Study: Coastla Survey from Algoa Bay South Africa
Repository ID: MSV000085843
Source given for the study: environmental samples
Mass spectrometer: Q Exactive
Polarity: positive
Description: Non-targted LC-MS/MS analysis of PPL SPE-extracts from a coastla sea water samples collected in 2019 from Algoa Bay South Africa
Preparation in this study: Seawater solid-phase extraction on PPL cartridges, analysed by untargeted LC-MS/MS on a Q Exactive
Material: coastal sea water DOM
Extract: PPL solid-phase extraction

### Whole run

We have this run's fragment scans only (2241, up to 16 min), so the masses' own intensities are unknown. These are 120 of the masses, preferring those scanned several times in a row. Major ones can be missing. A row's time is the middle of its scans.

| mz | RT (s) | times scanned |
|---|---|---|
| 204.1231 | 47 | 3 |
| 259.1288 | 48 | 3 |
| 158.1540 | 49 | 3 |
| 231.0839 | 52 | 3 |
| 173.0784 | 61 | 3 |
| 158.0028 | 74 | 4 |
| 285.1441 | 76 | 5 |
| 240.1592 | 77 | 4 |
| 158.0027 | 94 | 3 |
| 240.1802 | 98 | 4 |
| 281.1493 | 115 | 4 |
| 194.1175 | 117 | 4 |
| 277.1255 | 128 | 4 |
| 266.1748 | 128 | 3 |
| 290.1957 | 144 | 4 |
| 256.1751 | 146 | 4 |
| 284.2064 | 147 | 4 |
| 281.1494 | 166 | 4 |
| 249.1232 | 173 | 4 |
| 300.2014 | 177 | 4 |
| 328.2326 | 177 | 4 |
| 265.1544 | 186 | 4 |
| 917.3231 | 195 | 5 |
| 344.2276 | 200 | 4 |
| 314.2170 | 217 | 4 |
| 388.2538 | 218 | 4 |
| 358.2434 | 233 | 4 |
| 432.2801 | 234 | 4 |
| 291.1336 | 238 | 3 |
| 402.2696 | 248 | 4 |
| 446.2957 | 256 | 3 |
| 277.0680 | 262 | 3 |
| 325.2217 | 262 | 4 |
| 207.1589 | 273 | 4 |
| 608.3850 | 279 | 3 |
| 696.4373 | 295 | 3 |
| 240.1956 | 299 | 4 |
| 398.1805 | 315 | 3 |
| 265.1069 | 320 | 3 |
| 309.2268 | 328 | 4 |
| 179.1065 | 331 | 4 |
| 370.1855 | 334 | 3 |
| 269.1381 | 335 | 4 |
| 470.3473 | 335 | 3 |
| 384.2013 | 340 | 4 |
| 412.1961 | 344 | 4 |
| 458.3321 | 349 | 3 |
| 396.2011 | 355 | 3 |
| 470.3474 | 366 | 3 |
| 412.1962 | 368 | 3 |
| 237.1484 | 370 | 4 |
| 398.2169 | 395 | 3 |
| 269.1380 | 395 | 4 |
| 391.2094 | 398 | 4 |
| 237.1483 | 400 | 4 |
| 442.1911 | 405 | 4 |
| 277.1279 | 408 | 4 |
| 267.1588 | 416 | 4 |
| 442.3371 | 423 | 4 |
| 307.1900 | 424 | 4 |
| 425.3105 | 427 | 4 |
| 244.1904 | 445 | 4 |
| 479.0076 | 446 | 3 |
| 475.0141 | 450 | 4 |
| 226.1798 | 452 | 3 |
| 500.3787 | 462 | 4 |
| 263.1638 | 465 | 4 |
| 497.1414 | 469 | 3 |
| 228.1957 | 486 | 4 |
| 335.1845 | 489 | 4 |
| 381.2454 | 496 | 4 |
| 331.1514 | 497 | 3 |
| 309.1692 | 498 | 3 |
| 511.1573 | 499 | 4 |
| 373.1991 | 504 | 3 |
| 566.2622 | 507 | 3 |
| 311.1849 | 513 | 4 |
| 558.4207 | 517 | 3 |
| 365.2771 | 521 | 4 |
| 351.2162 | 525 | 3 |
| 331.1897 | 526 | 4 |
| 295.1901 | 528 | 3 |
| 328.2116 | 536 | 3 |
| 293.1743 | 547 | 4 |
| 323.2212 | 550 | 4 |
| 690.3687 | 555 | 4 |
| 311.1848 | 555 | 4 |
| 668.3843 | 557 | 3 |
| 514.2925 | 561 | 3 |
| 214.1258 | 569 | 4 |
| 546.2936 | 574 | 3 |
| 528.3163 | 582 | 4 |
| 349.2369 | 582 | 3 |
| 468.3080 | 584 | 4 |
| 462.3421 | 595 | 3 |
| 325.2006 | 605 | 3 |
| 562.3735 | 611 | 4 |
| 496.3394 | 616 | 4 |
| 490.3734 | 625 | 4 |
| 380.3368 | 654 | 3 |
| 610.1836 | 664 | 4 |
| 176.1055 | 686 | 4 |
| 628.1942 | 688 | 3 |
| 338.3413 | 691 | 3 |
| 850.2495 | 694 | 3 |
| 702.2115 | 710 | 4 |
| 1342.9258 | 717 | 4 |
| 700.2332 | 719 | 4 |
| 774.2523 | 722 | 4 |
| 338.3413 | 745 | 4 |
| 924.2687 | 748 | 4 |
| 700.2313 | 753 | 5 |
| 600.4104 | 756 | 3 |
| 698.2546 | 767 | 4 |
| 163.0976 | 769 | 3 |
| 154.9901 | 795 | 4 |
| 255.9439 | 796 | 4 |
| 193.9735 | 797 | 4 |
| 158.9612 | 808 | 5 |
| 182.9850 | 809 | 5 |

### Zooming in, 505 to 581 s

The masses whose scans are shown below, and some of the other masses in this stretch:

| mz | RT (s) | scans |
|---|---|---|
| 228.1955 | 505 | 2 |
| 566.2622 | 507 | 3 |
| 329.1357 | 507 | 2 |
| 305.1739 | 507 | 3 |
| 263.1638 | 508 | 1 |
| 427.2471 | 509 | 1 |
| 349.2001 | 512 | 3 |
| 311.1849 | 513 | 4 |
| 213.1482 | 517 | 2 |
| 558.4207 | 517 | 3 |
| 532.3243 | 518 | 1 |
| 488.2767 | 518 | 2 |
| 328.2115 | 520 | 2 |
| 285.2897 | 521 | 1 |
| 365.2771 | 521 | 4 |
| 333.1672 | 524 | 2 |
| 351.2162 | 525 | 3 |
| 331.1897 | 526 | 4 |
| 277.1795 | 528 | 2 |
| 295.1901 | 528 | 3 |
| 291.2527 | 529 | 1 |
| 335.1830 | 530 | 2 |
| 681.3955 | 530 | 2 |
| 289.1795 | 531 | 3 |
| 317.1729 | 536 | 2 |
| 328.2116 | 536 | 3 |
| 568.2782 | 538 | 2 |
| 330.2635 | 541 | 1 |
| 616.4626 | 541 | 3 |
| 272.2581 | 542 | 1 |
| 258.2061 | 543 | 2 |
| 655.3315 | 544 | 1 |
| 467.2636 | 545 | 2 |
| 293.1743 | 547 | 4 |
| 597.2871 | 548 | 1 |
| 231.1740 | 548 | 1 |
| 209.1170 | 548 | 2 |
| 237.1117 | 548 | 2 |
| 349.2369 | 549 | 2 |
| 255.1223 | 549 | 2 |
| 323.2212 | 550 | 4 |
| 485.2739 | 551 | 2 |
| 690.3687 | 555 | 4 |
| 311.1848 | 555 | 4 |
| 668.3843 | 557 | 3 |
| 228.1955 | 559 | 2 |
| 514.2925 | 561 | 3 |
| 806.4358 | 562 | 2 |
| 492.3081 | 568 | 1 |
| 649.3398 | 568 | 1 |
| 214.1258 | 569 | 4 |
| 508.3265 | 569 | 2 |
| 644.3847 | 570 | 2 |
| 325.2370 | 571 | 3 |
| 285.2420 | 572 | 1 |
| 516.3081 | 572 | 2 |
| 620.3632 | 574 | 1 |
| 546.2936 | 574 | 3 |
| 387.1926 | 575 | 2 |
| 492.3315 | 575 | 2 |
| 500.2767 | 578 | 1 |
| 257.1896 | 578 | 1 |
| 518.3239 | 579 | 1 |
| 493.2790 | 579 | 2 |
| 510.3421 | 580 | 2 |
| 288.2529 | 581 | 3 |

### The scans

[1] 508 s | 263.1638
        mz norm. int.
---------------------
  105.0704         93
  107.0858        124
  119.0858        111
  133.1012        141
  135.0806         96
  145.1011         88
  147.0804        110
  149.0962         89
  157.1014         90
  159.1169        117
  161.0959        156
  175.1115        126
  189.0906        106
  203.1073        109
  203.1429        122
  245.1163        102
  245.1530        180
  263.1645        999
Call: Composition C16H23O3+; not identified further. (p = 1.00).
Peaks:
- m/z 263.1645 C16H23O3+ (precursor)
- m/z 203.1429 C14H19O+ (loss of C2H4O2)
- m/z 203.1073 C13H15O2+ (loss of C3H8O)
- m/z 189.0906 C12H13O2+ (loss of C4H10O)
- m/z 175.1115 C12H15O+ (loss of C4H8O2)
- m/z 161.0959 C11H13O+
- m/z 159.1169 C12H15+
- m/z 157.1014 C12H13+
- m/z 149.0962 C10H13O+
- m/z 147.0804 C10H11O+
- m/z 145.1011 C11H13+
- m/z 135.0806 C9H11O+
- m/z 133.1012 C10H13+
- m/z 119.0858 C9H11+
- m/z 107.0858 C8H11+
- m/z 105.0704 C8H9+

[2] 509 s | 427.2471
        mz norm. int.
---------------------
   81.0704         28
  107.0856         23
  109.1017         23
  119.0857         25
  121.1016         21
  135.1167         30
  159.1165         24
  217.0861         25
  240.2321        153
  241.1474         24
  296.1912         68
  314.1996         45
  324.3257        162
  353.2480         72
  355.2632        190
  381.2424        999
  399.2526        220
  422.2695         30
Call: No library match. No formula scored well. Losses from the precursor: CO to 399.2526, CH2O2 to 381.2424.

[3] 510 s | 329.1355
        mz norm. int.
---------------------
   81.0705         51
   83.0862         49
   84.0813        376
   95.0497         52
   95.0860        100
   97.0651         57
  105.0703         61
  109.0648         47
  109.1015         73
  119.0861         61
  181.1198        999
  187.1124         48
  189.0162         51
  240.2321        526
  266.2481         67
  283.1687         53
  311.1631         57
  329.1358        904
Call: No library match. No formula scored well. By mass alone: 119.0861 C9H11+, 109.1015 C8H13+, 105.0703 C8H9+, 97.0651 C6H9O+, 95.0860 C7H11+, 95.0497 C6H7O+, 84.0813 C5H10N+, 81.0705 C6H9+.

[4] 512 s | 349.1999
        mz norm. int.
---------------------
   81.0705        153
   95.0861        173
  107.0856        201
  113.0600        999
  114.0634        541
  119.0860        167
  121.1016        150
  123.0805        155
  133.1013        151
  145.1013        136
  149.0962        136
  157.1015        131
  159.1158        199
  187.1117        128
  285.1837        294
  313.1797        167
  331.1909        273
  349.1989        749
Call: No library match. No formula scored well. Losses from the precursor: H2O to 331.1909, 2 H2O to 313.1797, CH2O2 + H2O to 285.1837. By mass alone: 157.1015 C12H13+, 149.0962 C10H13O+, 145.1013 C11H13+, 133.1013 C10H13+, 123.0805 C8H11O+, 121.1016 C9H13+, 119.0860 C9H11+, 113.0600 C6H9O2+, 107.0856 C8H11+, 95.0861 C7H11+, 81.0705 C6H9+.

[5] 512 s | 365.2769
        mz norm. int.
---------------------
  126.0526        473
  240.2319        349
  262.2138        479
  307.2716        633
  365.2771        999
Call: Lauramidopropyl betaine, CCCCCCCCCCCC(=O)NCCC[N+](C)(C)CC(=O)[O-] or a close isomer (C19H38N2O3, [M+Na]+). (p = 0.94). Class: Carboxylic acids and derivatives.
Peaks:
- m/z 365.2771 C19H38N2NaO3+ (precursor)
- m/z 307.2716 C17H36N2NaO+ (loss of C2H2O2)
- m/z 262.2138 C15H29NNaO+
- m/z 240.2319 C15H30NO+
- m/z 126.0526 C4H9NNaO2+

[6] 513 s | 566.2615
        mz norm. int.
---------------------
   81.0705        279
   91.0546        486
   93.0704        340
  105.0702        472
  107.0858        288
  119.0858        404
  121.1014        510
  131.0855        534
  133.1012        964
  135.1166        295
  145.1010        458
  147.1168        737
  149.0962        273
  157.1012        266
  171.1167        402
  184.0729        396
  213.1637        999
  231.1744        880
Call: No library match. No formula scored well. By mass alone: 171.1167 C13H15+, 157.1012 C12H13+, 149.0962 C10H13O+, 147.1168 C11H15+, 145.1010 C11H13+, 135.1166 C10H15+, 133.1012 C10H13+, 131.0855 C10H11+, 121.1014 C9H13+, 119.0858 C9H11+, 107.0858 C8H11+, 105.0702 C8H9+, 93.0704 C7H9+, 91.0546 C7H7+, 81.0705 C6H9+.

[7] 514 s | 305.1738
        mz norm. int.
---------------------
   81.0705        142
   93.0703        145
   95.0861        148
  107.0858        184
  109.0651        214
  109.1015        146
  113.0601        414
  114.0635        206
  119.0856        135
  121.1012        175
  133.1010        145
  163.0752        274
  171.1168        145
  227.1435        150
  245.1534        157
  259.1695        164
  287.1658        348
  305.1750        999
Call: Best ion formula, uncertain: C18H25O4+. (p = 0.84).
Peaks:
- m/z 305.1750 C18H25O4+ (precursor)
- m/z 259.1695 C17H23O2+ (loss of CH2O2)
- m/z 245.1534 C16H21O2+ (loss of C2H4O2)
- m/z 227.1435 C16H19O+ (loss of C2H6O3)
- m/z 171.1168 C13H15+
- m/z 163.0752 C10H11O2+
- m/z 133.1010 C10H13+
- m/z 121.1012 C9H13+
- m/z 119.0856 C9H11+
- m/z 113.0601 C6H9O2+
- m/z 109.1015 C8H13+
- m/z 109.0651 C7H9O+
- m/z 107.0858 C8H11+
- m/z 95.0861 C7H11+
- m/z 93.0703 C7H9+
- m/z 81.0705 C6H9+

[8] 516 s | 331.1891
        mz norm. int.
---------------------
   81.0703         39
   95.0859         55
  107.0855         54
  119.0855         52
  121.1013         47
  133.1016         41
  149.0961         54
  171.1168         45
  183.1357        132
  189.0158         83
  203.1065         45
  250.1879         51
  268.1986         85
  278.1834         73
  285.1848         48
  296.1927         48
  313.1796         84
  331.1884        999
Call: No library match. No formula scored well. Losses from the precursor: H2O to 313.1796, CH2O2 to 285.1848. By mass alone: 171.1168 C13H15+, 149.0961 C10H13O+, 133.1016 C10H13+, 121.1013 C9H13+, 119.0855 C9H11+, 107.0855 C8H11+, 95.0859 C7H11+, 81.0703 C6H9+.

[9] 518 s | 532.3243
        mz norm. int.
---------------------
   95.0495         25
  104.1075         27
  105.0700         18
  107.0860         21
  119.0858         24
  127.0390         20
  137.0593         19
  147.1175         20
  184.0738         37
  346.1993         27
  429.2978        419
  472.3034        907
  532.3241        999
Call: C28H47NNaO7+; most likely C28H47NO7 as [M+Na]+. No structure assigned. (p = 0.95).
Peaks:
- m/z 532.3241 C28H47NNaO7+ (precursor)
- m/z 472.3034 C26H43NNaO5+ (loss of C2H4O2)
- m/z 429.2978 C25H42NaO4+

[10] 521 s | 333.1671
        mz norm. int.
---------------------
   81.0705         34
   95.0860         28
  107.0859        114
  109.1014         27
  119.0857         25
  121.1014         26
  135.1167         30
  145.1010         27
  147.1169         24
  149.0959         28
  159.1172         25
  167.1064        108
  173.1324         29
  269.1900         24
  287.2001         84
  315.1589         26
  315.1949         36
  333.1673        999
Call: C17H26NaO5+; most likely C17H26O5 as [M+Na]+. No structure assigned. (p = 0.93).
Peaks:
- m/z 333.1673 C17H26NaO5+ (precursor)
- m/z 173.1324 C13H17+
- m/z 167.1064 C10H15O2+
- m/z 159.1172 C12H15+
- m/z 149.0959 C10H13O+
- m/z 147.1169 C11H15+
- m/z 145.1010 C11H13+
- m/z 135.1167 C10H15+
- m/z 121.1014 C9H13+
- m/z 119.0857 C9H11+
- m/z 109.1014 C8H13+
- m/z 107.0859 C8H11+
- m/z 95.0860 C7H11+
- m/z 81.0705 C6H9+

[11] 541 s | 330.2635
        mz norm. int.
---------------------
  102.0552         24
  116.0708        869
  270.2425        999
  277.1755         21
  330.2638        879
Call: Composition C18H36NO4+; not identified further. (p = 1.00). Class: Carboxylic acids and derivatives.
Chance of each structure for C18H35NO4 [M+H]+:
- 3-[2-carboxyethyl(dodecyl)amino]propanoic acid, CCCCCCCCCCCCN(CCC(=O)O)CCC(=O)O 0.07
- CCCCCCCCCCCCNC(C(=O)O)C(C)OC(C)=O 0.05
- not listed 0.88
Peaks:
- m/z 330.2638 C18H36NO4+ (precursor)
- m/z 270.2425 C16H32NO2+ (loss of C2H4O2)
- m/z 116.0708 C5H10NO2+

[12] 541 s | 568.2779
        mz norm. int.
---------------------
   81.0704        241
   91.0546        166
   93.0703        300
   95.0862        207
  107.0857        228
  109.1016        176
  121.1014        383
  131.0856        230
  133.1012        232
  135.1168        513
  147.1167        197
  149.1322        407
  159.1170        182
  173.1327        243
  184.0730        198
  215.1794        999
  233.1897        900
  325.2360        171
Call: A weak lead: SQMG 16:3, C25H42O11S, [M+NH4]+. (p = 0.73).
Peaks:
- m/z 233.1897 C16H25O+
- m/z 215.1794 C16H23+
- m/z 173.1327 C13H17+
- m/z 159.1170 C12H15+
- m/z 149.1322 C11H17+
- m/z 147.1167 C11H15+
- m/z 135.1168 C10H15+
- m/z 133.1012 C10H13+
- m/z 131.0856 C10H11+
- m/z 121.1014 C9H13+
- m/z 109.1016 C8H13+
- m/z 107.0857 C8H11+
- m/z 95.0862 C7H11+
- m/z 93.0703 C7H9+
- m/z 91.0546 C7H7+
- m/z 81.0704 C6H9+

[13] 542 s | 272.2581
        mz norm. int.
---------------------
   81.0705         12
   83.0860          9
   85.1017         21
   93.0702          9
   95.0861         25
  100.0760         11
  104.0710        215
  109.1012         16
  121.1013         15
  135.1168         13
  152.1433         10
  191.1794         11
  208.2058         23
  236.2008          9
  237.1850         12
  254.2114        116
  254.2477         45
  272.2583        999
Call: Composition C16H34NO2+; not identified further. (p = 0.98).
Peaks:
- m/z 272.2583 C16H34NO2+ (precursor)
- m/z 254.2477 C16H32NO+ (loss of H2O)
- m/z 208.2058 C14H26N+
- m/z 191.1794 C14H23+
- m/z 135.1168 C10H15+
- m/z 121.1013 C9H13+
- m/z 109.1012 C8H13+
- m/z 104.0710 C4H10NO2+
- m/z 100.0760 C5H10NO+
- m/z 95.0861 C7H11+
- m/z 93.0702 C7H9+
- m/z 85.1017 C6H13+
- m/z 83.0860 C6H11+
- m/z 81.0705 C6H9+

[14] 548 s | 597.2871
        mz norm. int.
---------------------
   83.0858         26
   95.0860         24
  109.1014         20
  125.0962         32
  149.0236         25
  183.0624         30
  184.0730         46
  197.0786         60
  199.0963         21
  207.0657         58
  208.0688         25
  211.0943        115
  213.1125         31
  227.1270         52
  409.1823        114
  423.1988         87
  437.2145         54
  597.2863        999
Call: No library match. No formula scored well. By mass alone: 125.0962 C8H13O+, 109.1014 C8H13+, 95.0860 C7H11+, 83.0858 C6H11+.

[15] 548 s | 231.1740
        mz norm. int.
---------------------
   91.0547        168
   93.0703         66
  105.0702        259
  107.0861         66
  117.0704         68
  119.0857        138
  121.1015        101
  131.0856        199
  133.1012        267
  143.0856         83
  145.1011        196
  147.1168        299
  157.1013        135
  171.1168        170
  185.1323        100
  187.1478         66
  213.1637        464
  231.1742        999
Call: Composition C16H23O+; not identified further. (p = 1.00).
Peaks:
- m/z 231.1742 C16H23O+ (precursor)
- m/z 213.1637 C16H21+ (loss of H2O)
- m/z 187.1478 C14H19+ (loss of C2H4O)
- m/z 185.1323 C14H17+ (loss of C2H6O)
- m/z 171.1168 C13H15+ (loss of C3H8O)
- m/z 157.1013 C12H13+ (loss of C4H10O)
- m/z 147.1168 C11H15+ (loss of C5H8O)
- m/z 145.1011 C11H13+ (loss of C5H10O)
- m/z 143.0856 C11H11+ (loss of C5H12O)
- m/z 133.1012 C10H13+ (loss of C6H10O)
- m/z 131.0856 C10H11+
- m/z 121.1015 C9H13+
- m/z 119.0857 C9H11+
- m/z 117.0704 C9H9+
- m/z 107.0861 C8H11+
- m/z 105.0702 C8H9+
- m/z 93.0703 C7H9+
- m/z 91.0547 C7H7+

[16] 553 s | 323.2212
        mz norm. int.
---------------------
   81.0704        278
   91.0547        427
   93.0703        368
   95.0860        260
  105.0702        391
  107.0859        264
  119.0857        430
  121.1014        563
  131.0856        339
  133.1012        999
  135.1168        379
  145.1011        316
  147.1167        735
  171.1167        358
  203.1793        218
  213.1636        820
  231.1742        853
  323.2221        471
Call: Level 3: related to the [M+H]+ ion of Dihydrotestosterone, CC12CCC3C(CCC4CC(=O)CCC43C)C1CCC2O, with +O2 (+31.9898 Da). 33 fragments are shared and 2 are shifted. Formula C19H30O4, [M+H]+. The scaffold is a hypothesis.
Peaks:
- m/z 323.2221 C19H31O4+ (precursor)
- m/z 213.1636 C16H21+
- m/z 203.1793 C15H23+
- m/z 171.1167 C13H15+
- m/z 147.1167 C11H15+
- m/z 145.1011 C11H13+
- m/z 135.1168 C10H15+
- m/z 133.1012 C10H13+
- m/z 131.0856 C10H11+
- m/z 121.1014 C9H13+
- m/z 119.0857 C9H11+
- m/z 107.0859 C8H11+
- m/z 105.0702 C8H9+
- m/z 95.0860 C7H11+
- m/z 93.0703 C7H9+
- m/z 91.0547 C7H7+
- m/z 81.0704 C6H9+

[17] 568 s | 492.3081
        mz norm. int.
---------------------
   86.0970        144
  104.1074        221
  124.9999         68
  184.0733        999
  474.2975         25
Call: LPC 16:2, C24H46NO7P, [M+H]+; lysophosphatidylcholine by its class-specific fragments.
Peaks:
- m/z 184.0733 C5H15NO4P+
- m/z 124.9999 C2H6O4P+
- m/z 104.1074 C5H14NO+
- m/z 86.0970 C5H12N+

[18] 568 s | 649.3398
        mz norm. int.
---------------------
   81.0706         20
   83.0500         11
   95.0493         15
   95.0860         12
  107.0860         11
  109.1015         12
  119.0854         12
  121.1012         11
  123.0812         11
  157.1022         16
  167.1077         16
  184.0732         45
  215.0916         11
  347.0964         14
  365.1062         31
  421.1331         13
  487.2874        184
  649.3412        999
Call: C29H54NaO14+; most likely C29H54O14 as [M+Na]+. No structure assigned. (p = 0.97). Class: Glycerolipids.
Peaks:
- m/z 649.3412 C29H54NaO14+ (precursor)
- m/z 487.2874 C23H44NaO9+
- m/z 421.1331 C15H26NaO12+
- m/z 365.1062 C12H22NaO11+
- m/z 347.0964 C12H20NaO10+
- m/z 215.0916 C10H15O5+
- m/z 167.1077 C10H15O2+
- m/z 157.1022 C12H13+
- m/z 123.0812 C8H11O+
- m/z 121.1012 C9H13+
- m/z 119.0854 C9H11+
- m/z 109.1015 C8H13+
- m/z 107.0860 C8H11+
- m/z 95.0860 C7H11+
- m/z 95.0493 C6H7O+
- m/z 83.0500 C5H7O+
- m/z 81.0706 C6H9+

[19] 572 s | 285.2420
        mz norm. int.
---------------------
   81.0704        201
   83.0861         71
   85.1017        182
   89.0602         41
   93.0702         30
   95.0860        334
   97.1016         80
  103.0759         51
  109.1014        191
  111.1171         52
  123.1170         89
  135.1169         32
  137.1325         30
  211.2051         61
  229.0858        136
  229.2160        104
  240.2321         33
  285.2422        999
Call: Composition C17H33O3+; not identified further. (p = 1.00).
Peaks:
- m/z 285.2422 C17H33O3+ (precursor)
- m/z 229.2160 C14H29O2+ (loss of C3H4O)
- m/z 211.2051 C14H27O+ (loss of C3H6O2)
- m/z 137.1325 C10H17+
- m/z 135.1169 C10H15+
- m/z 123.1170 C9H15+
- m/z 111.1171 C8H15+
- m/z 109.1014 C8H13+
- m/z 103.0759 C5H11O2+
- m/z 97.1016 C7H13+
- m/z 95.0860 C7H11+
- m/z 93.0702 C7H9+
- m/z 85.1017 C6H13+
- m/z 83.0861 C6H11+
- m/z 81.0704 C6H9+

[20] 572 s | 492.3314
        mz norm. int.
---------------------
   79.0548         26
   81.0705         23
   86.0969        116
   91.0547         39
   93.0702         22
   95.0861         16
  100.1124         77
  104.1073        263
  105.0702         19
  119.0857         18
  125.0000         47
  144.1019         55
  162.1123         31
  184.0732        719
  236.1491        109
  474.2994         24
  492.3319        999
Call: Fragments are those of a lyso-DGTS or lyso-DGTA betaine lipid. Mass fits LDGTS 18:5, C28H45NO6, as [M+H]+.
Peaks:
- m/z 492.3319 C28H46NO6+ (precursor)
- m/z 236.1491 C10H22NO5+
- m/z 162.1123 C7H16NO3+
- m/z 144.1019 C7H14NO2+
- m/z 100.1124 C6H14N+
- m/z 91.0547 C7H7+

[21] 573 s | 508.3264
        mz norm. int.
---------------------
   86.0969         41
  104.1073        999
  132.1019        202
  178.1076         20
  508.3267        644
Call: Composition C28H46NO7+; not identified further. (p = 0.93).
Peaks:
- m/z 508.3267 C28H46NO7+ (precursor)
- m/z 132.1019 C6H14NO2+
- m/z 104.1073 C5H14NO+
- m/z 86.0969 C5H12N+

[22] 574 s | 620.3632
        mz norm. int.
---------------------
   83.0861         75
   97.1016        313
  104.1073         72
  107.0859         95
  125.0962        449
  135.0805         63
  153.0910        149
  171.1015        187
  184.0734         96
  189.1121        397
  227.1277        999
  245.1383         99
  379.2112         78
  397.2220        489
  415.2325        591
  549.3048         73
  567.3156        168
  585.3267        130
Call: Best ion formula, uncertain: C30H54NO12+.
Peaks:
- m/z 585.3267 C30H49O11+ (loss of H2O + NH3)
- m/z 567.3156 C30H47O10+ (loss of 2 H2O + NH3)
- m/z 415.2325 C21H35O8+
- m/z 397.2220 C21H33O7+
- m/z 245.1383 C12H21O5+
- m/z 227.1277 C12H19O4+
- m/z 189.1121 C9H17O4+
- m/z 171.1015 C9H15O3+
- m/z 153.0910 C9H13O2+
- m/z 135.0805 C9H11O+
- m/z 125.0962 C8H13O+
- m/z 107.0859 C8H11+
- m/z 97.1016 C7H13+
- m/z 83.0861 C6H11+

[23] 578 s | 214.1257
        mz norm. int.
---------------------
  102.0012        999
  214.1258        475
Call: [M+H]+ of C11H19NOS: Octhilinone, CCCCCCCCn1sccc1=O. (p = 0.94).
Chance of each structure for C11H19NOS [M+H]+:
- Octhilinone, CCCCCCCCn1sccc1=O 0.94
- not listed 0.06
Peaks:
- m/z 214.1258 C11H20NOS+ (precursor)
- m/z 102.0012 C3H4NOS+

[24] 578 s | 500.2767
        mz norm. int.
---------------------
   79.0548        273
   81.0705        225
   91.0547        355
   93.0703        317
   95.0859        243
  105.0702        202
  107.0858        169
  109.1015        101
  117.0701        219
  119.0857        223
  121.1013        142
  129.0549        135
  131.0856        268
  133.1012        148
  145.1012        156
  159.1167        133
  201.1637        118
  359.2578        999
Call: LPE 20:5, C25H42NO7P, [M+H]+; lysophosphatidylethanolamine by its class-specific fragments.
Peaks:
- m/z 359.2578 C23H35O3+
- m/z 201.1637 C15H21+
- m/z 159.1167 C12H15+
- m/z 145.1012 C11H13+
- m/z 133.1012 C10H13+
- m/z 131.0856 C10H11+
- m/z 129.0549 C6H9O3+
- m/z 121.1013 C9H13+
- m/z 119.0857 C9H11+
- m/z 117.0701 C9H9+
- m/z 109.1015 C8H13+
- m/z 107.0858 C8H11+
- m/z 105.0702 C8H9+
- m/z 95.0859 C7H11+
- m/z 93.0703 C7H9+
- m/z 91.0547 C7H7+
- m/z 81.0705 C6H9+
- m/z 79.0548 C6H7+

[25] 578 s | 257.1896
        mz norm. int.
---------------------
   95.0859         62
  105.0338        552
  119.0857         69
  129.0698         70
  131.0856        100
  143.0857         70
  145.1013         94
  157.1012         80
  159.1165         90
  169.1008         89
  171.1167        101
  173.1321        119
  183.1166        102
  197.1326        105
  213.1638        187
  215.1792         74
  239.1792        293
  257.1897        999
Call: Composition C18H25O+; not identified further. (p = 1.00).
Peaks:
- m/z 257.1897 C18H25O+ (precursor)
- m/z 239.1792 C18H23+ (loss of H2O)
- m/z 215.1792 C16H23+ (loss of C2H2O)
- m/z 213.1638 C16H21+ (loss of C2H4O)
- m/z 197.1326 C15H17+ (loss of C3H8O)
- m/z 183.1166 C14H15+ (loss of C4H10O)
- m/z 173.1321 C13H17+ (loss of C5H8O)
- m/z 171.1167 C13H15+ (loss of C5H10O)
- m/z 169.1008 C13H13+ (loss of C5H12O)
- m/z 159.1165 C12H15+ (loss of C6H10O)
- m/z 157.1012 C12H13+
- m/z 145.1013 C11H13+
- m/z 143.0857 C11H11+
- m/z 131.0856 C10H11+
- m/z 129.0698 C10H9+
- m/z 119.0857 C9H11+
- m/z 105.0338 C7H5O+
- m/z 95.0859 C7H11+

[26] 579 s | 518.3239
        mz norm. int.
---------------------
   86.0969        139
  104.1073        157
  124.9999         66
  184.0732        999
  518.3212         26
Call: LPC 18:3, C26H48NO7P, [M+H]+; lysophosphatidylcholine by its class-specific fragments.
Peaks:
- m/z 518.3212 C26H49NO7P+ (precursor)
- m/z 184.0732 C5H15NO4P+
- m/z 124.9999 C2H6O4P+
- m/z 104.1073 C5H14NO+
- m/z 86.0969 C5H12N+

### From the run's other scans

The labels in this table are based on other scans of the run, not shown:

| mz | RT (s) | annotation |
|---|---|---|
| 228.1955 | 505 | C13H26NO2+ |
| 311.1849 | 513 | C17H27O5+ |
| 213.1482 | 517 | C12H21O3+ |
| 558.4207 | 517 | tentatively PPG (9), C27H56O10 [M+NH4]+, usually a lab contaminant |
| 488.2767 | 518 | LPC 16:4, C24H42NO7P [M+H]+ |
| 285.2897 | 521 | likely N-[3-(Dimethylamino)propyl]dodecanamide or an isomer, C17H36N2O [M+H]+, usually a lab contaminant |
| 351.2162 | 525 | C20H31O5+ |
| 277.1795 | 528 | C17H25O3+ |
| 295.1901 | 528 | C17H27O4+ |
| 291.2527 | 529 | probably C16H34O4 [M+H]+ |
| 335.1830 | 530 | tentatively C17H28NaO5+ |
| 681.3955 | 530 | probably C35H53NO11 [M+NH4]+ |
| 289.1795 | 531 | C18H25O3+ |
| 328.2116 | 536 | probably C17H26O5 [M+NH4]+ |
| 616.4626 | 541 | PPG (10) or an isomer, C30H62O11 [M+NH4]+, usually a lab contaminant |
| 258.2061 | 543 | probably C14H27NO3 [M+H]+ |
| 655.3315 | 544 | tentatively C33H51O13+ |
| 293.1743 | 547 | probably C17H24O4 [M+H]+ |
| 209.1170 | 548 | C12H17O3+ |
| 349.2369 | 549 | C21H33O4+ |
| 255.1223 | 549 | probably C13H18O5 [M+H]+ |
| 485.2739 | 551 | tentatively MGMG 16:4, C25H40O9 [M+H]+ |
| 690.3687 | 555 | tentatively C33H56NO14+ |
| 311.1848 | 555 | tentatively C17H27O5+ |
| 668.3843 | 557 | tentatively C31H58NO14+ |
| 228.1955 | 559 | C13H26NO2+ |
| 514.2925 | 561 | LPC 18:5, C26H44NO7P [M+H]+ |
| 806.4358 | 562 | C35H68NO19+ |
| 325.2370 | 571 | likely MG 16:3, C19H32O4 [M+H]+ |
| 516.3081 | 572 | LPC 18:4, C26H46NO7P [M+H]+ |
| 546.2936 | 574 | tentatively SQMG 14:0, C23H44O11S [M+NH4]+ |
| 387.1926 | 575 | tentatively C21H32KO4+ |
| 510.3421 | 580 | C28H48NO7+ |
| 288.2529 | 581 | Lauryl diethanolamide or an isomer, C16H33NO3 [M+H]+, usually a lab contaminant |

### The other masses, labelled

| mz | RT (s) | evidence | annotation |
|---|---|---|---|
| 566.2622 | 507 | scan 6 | no label |
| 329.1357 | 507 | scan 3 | no label |
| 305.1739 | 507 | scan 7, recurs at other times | tentatively C18H25O4+ (perhaps background, or a peak's tail) |
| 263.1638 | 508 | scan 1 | C16H23O3+ |
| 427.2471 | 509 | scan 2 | no label |
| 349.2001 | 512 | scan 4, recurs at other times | no label (perhaps background, or a peak's tail) |
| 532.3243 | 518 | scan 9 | probably C28H47NO7 [M+Na]+ |
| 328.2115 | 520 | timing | probably [M+NH4]+ of the molecule that gives 333.1672 (C17H26O5) |
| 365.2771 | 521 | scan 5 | Lauramidopropyl betaine or an isomer, C19H38N2O3 [M+Na]+, usually a lab contaminant |
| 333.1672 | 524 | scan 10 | probably C17H26O5 [M+Na]+ |
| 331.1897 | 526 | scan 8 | no label |
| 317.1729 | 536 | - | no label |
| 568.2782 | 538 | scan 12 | tentatively SQMG 16:3, C25H42O11S [M+NH4]+ |
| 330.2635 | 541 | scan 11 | C18H36NO4+ |
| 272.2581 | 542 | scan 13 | C16H34NO2+ |
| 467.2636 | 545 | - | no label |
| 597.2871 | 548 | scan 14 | no label |
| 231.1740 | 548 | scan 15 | C16H23O+ |
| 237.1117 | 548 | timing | probably [M+H-H2O]+ of the molecule that gives 255.1223 (C13H18O5) |
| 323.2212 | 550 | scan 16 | probably C19H30O4 [M+H]+ |
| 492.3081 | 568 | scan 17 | LPC 16:2, C24H46NO7P [M+H]+ |
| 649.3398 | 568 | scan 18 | probably C29H54O14 [M+Na]+ |
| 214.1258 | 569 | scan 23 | Octhilinone, C11H19NOS [M+H]+, usually a lab contaminant |
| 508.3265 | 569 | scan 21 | C28H46NO7+ |
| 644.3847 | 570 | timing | probably [M+NH4]+ of the molecule that gives 649.3398 (C29H54O14) |
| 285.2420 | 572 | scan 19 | C17H33O3+ |
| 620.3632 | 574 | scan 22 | tentatively C30H54NO12+ |
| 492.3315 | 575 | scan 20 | LDGTS 18:5, C28H45NO6 [M+H]+ |
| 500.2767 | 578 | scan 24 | LPE 20:5, C25H42NO7P [M+H]+ |
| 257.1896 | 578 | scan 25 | C18H25O+ |
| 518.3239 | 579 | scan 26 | LPC 18:3, C26H48NO7P [M+H]+ |
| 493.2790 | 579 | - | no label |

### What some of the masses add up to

- At 524 s, 2 masses probably come from one molecule, C17H26O5: 333.1672 [M+Na]+ and 328.2115 [M+NH4]+.
- At 549 s, 2 masses probably come from one molecule, C13H18O5: 255.1223 [M+H]+ and 237.1117 [M+H-H2O]+.
- At 568 s, 2 masses probably come from one molecule, C29H54O14: 649.3398 [M+Na]+ and 644.3847 [M+NH4]+.